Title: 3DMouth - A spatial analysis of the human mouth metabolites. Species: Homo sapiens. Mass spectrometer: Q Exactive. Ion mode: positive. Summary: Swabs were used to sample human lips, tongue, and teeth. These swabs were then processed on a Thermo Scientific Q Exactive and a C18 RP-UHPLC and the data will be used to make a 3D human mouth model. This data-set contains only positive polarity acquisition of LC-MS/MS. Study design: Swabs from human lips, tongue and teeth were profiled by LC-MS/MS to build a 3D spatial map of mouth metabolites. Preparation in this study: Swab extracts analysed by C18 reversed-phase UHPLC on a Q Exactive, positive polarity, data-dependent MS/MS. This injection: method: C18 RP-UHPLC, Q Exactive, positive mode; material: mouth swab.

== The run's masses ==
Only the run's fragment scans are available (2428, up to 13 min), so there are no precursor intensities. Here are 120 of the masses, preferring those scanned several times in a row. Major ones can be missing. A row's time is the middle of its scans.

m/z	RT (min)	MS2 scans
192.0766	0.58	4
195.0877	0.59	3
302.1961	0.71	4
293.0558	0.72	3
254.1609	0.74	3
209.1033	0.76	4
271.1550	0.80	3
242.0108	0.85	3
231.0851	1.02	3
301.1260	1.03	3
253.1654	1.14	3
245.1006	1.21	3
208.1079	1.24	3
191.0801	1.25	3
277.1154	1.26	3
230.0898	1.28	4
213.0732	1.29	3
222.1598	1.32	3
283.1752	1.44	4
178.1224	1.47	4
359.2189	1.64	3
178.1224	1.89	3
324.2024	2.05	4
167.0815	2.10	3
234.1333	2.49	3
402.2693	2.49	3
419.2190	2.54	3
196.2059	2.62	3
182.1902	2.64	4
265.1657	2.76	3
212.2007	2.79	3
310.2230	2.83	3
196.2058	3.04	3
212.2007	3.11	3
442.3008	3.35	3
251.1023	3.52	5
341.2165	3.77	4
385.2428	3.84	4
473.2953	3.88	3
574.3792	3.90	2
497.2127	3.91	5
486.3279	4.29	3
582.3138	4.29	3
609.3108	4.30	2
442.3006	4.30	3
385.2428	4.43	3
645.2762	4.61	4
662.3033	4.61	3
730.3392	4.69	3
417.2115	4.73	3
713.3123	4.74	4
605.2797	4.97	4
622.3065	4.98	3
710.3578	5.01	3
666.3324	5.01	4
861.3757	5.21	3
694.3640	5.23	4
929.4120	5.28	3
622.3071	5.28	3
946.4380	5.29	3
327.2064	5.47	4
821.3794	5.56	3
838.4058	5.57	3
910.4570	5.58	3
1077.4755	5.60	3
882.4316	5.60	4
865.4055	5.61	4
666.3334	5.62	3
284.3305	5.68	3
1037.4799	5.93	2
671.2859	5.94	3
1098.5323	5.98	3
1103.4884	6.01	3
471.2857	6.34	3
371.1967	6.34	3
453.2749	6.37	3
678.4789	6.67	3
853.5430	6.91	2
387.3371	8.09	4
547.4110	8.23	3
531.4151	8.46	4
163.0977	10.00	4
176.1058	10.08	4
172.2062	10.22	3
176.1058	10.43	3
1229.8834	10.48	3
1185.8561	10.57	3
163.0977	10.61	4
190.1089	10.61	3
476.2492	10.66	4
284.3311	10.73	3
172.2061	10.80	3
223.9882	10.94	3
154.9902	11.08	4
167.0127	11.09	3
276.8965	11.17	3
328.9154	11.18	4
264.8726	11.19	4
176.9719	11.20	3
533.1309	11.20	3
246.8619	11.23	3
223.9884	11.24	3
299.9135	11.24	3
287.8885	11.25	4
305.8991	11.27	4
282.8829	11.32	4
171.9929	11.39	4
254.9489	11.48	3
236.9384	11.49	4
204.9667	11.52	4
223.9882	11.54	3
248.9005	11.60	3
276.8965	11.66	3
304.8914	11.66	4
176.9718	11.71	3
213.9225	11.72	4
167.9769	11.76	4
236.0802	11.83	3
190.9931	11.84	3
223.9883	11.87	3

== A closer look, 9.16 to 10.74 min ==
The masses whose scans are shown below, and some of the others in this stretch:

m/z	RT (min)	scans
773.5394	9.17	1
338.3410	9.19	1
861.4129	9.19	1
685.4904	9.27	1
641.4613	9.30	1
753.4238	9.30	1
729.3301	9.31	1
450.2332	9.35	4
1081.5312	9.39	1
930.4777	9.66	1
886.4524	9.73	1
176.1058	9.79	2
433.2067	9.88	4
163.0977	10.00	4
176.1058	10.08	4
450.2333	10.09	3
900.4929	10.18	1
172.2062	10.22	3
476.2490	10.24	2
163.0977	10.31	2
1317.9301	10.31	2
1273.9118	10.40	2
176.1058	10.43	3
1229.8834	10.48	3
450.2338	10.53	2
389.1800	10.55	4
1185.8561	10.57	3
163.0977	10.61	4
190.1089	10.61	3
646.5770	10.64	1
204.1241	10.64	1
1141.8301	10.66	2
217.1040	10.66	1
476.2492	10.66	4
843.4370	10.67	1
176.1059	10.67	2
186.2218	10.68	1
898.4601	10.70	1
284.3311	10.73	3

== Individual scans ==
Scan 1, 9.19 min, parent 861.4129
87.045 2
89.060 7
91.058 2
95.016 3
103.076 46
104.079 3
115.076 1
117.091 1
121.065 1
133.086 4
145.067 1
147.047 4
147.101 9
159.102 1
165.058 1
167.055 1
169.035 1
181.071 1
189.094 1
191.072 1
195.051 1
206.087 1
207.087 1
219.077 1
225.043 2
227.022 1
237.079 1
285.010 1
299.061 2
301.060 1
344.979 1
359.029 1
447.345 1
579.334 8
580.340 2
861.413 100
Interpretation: Fragments with one fitting formula: 89.060 C4H9O2+, 87.045 C4H7O2+.

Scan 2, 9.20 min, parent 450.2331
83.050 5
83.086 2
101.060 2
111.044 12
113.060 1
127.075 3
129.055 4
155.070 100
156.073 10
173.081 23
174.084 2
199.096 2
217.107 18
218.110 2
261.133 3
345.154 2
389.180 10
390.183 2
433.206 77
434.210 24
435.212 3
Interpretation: Likely 1,4,7,14,17,20-hexaoxacyclohexacosane-8,13,21,26-tetrone, O=C1CCCCC(=O)OCCOCCOC(=O)CCCCC(=O)OCCOCCO1 (C20H32O10, [M+NH4]+). Class: Carboxylic acids and derivatives.
Peaks:
  83.050 C5H7O+
  111.044 C6H7O2+
  217.107 C10H17O5+
  389.180 C18H29O9+ (C2H7NO lost)
  433.206 C20H33O10+ (NH3 lost)
Possible structures for C20H32O10 [M+NH4]+ (probability):
  1,4,7,14,17,20-hexaoxacyclohexacosane-8,13,21,26-tetrone, O=C1CCCCC(=O)OCCOCCOC(=O)CCCCC(=O)OCCOCCO1, p=0.74
  something else, p=0.26

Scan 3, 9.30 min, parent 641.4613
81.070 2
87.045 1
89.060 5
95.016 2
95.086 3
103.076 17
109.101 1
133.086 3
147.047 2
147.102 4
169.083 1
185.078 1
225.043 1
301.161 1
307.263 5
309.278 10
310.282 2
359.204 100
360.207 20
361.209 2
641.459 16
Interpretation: Best ion formula, uncertain: C34H66NaO9+.
Peaks:
  103.076 C5H11O2+
  641.459 C34H66NaO9+ precursor

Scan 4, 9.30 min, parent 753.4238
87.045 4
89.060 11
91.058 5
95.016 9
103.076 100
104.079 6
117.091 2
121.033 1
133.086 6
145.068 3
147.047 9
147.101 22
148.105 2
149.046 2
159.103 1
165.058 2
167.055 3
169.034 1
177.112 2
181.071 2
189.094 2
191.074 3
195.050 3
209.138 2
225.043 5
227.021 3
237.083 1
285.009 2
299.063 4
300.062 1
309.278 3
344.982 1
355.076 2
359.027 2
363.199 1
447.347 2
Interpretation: Fragments with one fitting formula: 89.060 C4H9O2+.

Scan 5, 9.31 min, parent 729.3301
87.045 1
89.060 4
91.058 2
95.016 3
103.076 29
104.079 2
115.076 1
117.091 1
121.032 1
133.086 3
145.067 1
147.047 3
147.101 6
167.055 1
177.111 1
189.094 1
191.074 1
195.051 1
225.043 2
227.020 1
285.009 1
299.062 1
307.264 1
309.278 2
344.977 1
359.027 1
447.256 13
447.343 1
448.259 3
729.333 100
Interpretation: Fragments with one fitting formula: 89.060 C4H9O2+.

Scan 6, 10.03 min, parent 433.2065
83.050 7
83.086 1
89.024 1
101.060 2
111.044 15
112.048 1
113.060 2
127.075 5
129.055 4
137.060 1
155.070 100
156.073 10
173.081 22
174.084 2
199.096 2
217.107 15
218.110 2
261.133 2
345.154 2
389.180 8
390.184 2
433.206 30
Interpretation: Tentatively 1,4,7,14,17,20-hexaoxacyclohexacosane-8,13,21,26-tetrone, O=C1CCCCC(=O)OCCOCCOC(=O)CCCCC(=O)OCCOCCO1 (C20H32O10, [M+H]+). Class: Carboxylic acids and derivatives.
Peaks:
  83.050 C5H7O+
  111.044 C6H7O2+
  127.075 C7H11O2+
  129.055 C6H9O3+
  217.107 C10H17O5+
  389.180 C18H29O9+ (C2H4O lost)
  433.206 C20H33O10+ precursor
Possible structures for C20H32O10 [M+H]+ (probability):
  1,4,7,14,17,20-hexaoxacyclohexacosane-8,13,21,26-tetrone, O=C1CCCCC(=O)OCCOCCOC(=O)CCCCC(=O)OCCOCCO1, p=0.67
  something else, p=0.33

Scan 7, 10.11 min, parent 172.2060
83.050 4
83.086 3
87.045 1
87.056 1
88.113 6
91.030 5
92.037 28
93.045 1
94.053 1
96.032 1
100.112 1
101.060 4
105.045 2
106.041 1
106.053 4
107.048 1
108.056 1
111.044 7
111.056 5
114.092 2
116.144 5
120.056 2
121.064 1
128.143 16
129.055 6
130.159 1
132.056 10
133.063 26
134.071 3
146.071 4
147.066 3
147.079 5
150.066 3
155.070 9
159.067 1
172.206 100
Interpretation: Best ion formula, uncertain: C11H26N+. This spectrum alone may not be enough to confirm it.

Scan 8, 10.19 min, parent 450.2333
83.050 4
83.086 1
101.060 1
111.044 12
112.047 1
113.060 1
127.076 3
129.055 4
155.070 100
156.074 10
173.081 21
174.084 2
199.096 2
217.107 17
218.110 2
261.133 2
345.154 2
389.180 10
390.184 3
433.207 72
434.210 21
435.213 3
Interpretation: Likely 1,4,7,14,17,20-hexaoxacyclohexacosane-8,13,21,26-tetrone, O=C1CCCCC(=O)OCCOCCOC(=O)CCCCC(=O)OCCOCCO1 (C20H32O10, [M+NH4]+). Class: Carboxylic acids and derivatives.
Peaks:
  83.050 C5H7O+
  111.044 C6H7O2+
  217.107 C10H17O5+
  389.180 C18H29O9+ (C2H7NO lost)
  433.207 C20H33O10+ (NH3 lost)
Possible structures for C20H32O10 [M+NH4]+ (probability):
  1,4,7,14,17,20-hexaoxacyclohexacosane-8,13,21,26-tetrone, O=C1CCCCC(=O)OCCOCCOC(=O)CCCCC(=O)OCCOCCO1, p=0.74
  something else, p=0.26

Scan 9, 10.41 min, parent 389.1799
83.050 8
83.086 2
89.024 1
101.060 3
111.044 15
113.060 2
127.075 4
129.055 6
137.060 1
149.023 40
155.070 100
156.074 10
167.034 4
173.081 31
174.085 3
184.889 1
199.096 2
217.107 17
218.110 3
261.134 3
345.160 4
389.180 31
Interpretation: Tentatively 1,4,7,14,17-pentaoxacyclotricosane-8,13,18,23-tetrone, O=C1CCCCC(=O)OCCOC(=O)CCCCC(=O)OCCOCCO1 (C18H28O9, [M+H]+).
Peaks:
  83.050 C5H7O+
  111.044 C6H7O2+
  127.075 C7H11O2+
  129.055 C6H9O3+
  149.023 C8H5O3+
  167.034 C8H7O4+
  217.107 C10H17O5+ (C8H12O4 lost)
  389.180 C18H29O9+ precursor
Possible structures for C18H28O9 [M+H]+ (probability):
  1,4,7,14,17-pentaoxacyclotricosane-8,13,18,23-tetrone, O=C1CCCCC(=O)OCCOC(=O)CCCCC(=O)OCCOCCO1, p=0.65
  something else, p=0.35

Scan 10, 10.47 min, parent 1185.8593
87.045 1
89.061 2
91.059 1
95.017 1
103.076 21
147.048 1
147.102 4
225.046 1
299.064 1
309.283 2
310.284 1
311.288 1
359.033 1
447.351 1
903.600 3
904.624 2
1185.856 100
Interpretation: Fragments with one fitting formula: 89.061 C4H9O2+, 87.045 C4H7O2+.

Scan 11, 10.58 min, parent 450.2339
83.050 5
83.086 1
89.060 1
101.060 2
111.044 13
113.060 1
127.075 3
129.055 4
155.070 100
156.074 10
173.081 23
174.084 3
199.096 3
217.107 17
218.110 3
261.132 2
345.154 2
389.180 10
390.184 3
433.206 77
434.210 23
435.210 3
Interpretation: Likely 1,4,7,14,17,20-hexaoxacyclohexacosane-8,13,21,26-tetrone, O=C1CCCCC(=O)OCCOCCOC(=O)CCCCC(=O)OCCOCCO1 (C20H32O10, [M+NH4]+). Class: Carboxylic acids and derivatives.
Peaks:
  83.050 C5H7O+
  111.044 C6H7O2+
  129.055 C6H9O3+
  217.107 C10H17O5+
  389.180 C18H29O9+ (C2H7NO lost)
  433.206 C20H33O10+ (NH3 lost)
Possible structures for C20H32O10 [M+NH4]+ (probability):
  1,4,7,14,17,20-hexaoxacyclohexacosane-8,13,21,26-tetrone, O=C1CCCCC(=O)OCCOCCOC(=O)CCCCC(=O)OCCOCCO1, p=0.74
  something else, p=0.26

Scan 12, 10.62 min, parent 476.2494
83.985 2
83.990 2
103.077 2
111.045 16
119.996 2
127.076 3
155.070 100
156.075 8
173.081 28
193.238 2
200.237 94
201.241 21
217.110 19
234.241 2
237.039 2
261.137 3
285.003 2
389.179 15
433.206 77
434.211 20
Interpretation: Tentative formulas, best first: C22H38NO10+ 0.38.

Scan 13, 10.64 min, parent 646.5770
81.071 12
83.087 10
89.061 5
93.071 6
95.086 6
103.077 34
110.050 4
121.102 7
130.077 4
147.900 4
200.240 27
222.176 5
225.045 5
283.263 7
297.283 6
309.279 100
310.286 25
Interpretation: Best ion formula, uncertain: C41H76NO4+. A better scan would help confirm this.
Peaks:
  81.071 C6H9+
  83.087 C6H11+
  93.071 C7H9+
  95.086 C7H11+
  103.077 C5H11O2+
  121.102 C9H13+
  200.240 C13H30N+
  283.263 C18H35O2+
  309.279 C20H37O2+

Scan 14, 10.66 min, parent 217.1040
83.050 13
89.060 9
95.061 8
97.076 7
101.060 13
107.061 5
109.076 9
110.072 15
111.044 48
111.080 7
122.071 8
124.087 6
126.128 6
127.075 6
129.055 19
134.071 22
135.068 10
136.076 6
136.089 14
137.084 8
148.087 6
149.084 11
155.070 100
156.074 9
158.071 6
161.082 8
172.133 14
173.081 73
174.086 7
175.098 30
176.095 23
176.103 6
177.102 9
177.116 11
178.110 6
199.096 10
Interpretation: Best ion formula, uncertain: C9H14N4NaO+. A better scan would help confirm this.
Peaks:
  83.050 C5H7O+ (C4H7N4Na lost)
  95.061 C5H7N2+ (C4H7N2NaO lost)
  97.076 C5H9N2+ (C4H5N2NaO lost)
  107.061 C6H7N2+ (C3H7N2NaO lost)
  109.076 C6H9N2+ (C3H5N2NaO lost)
  110.072 C5H8N3+ (C4H6NNaO lost)
  122.071 C6H8N3+ (C3H6NNaO lost)
  124.087 C6H10N3+ (C3H4NNaO lost)
  134.071 C7H8N3+ (C2H6NNaO lost)
  135.068 C6H7N4+ (C3H7NaO lost)
  177.116 C9H13N4+ (HNaO lost)
  199.096 C9H12N4Na+ (H2O lost)

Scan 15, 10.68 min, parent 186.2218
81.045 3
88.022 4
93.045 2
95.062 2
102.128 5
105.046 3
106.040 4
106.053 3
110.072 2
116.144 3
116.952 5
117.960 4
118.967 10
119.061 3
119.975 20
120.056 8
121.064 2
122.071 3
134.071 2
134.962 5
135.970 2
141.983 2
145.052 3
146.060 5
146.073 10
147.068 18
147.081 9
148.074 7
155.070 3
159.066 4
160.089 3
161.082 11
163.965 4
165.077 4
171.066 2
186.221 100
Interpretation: Best ion formula, uncertain: C12H28N+. May be an in-source fragment.

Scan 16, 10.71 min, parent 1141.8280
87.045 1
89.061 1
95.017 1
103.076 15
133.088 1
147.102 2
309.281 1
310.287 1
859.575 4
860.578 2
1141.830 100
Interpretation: Fragments with one fitting formula: 89.061 C4H9O2+, 87.045 C4H7O2+.

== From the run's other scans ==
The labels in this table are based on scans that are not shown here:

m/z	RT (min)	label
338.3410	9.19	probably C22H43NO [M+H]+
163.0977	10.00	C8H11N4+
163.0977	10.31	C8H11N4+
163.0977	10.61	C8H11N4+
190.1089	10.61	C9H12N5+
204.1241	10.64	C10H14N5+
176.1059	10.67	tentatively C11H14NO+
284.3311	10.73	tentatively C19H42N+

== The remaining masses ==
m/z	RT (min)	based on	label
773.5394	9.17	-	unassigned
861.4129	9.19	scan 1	unassigned
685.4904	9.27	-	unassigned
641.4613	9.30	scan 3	tentatively C34H66NaO9+
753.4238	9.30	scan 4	unassigned
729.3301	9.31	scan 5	unassigned
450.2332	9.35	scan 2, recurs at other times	likely 1,4,7,14,17,20-hexaoxacyclohexacosane-8,13,21,26-tetrone, C20H32O10 [M+NH4]+, usually a lab contaminant (perhaps background, or a peak's tail)
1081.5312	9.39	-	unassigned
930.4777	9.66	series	probably an ethoxylated polymer, in a series 44.026 Da apart in neutral mass
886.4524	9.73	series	probably an ethoxylated polymer, in a series 44.026 Da apart in neutral mass
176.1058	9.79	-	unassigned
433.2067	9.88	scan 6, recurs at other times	tentatively 1,4,7,14,17,20-hexaoxacyclohexacosane-8,13,21,26-tetrone, C20H32O10 [M+H]+, usually a lab contaminant (perhaps background, or a peak's tail)
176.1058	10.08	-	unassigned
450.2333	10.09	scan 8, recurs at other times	likely 1,4,7,14,17,20-hexaoxacyclohexacosane-8,13,21,26-tetrone, C20H32O10 [M+NH4]+, usually a lab contaminant (perhaps background, or a peak's tail)
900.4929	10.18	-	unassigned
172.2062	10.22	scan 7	tentatively C11H26N+
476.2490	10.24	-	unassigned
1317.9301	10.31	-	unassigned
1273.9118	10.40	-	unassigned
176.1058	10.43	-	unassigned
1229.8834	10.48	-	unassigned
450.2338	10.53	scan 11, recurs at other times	likely 1,4,7,14,17,20-hexaoxacyclohexacosane-8,13,21,26-tetrone, C20H32O10 [M+NH4]+, usually a lab contaminant (perhaps background, or a peak's tail)
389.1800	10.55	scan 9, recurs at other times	tentatively 1,4,7,14,17-pentaoxacyclotricosane-8,13,18,23-tetrone, C18H28O9 [M+H]+, usually a lab contaminant (perhaps background, or a peak's tail)
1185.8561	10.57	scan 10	unassigned
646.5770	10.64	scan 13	tentatively C41H76NO4+
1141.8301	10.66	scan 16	unassigned
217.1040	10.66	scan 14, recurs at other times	tentatively C9H14N4NaO+ (perhaps background, or a peak's tail)
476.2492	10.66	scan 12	unassigned
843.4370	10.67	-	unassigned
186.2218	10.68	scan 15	tentatively C12H28N+
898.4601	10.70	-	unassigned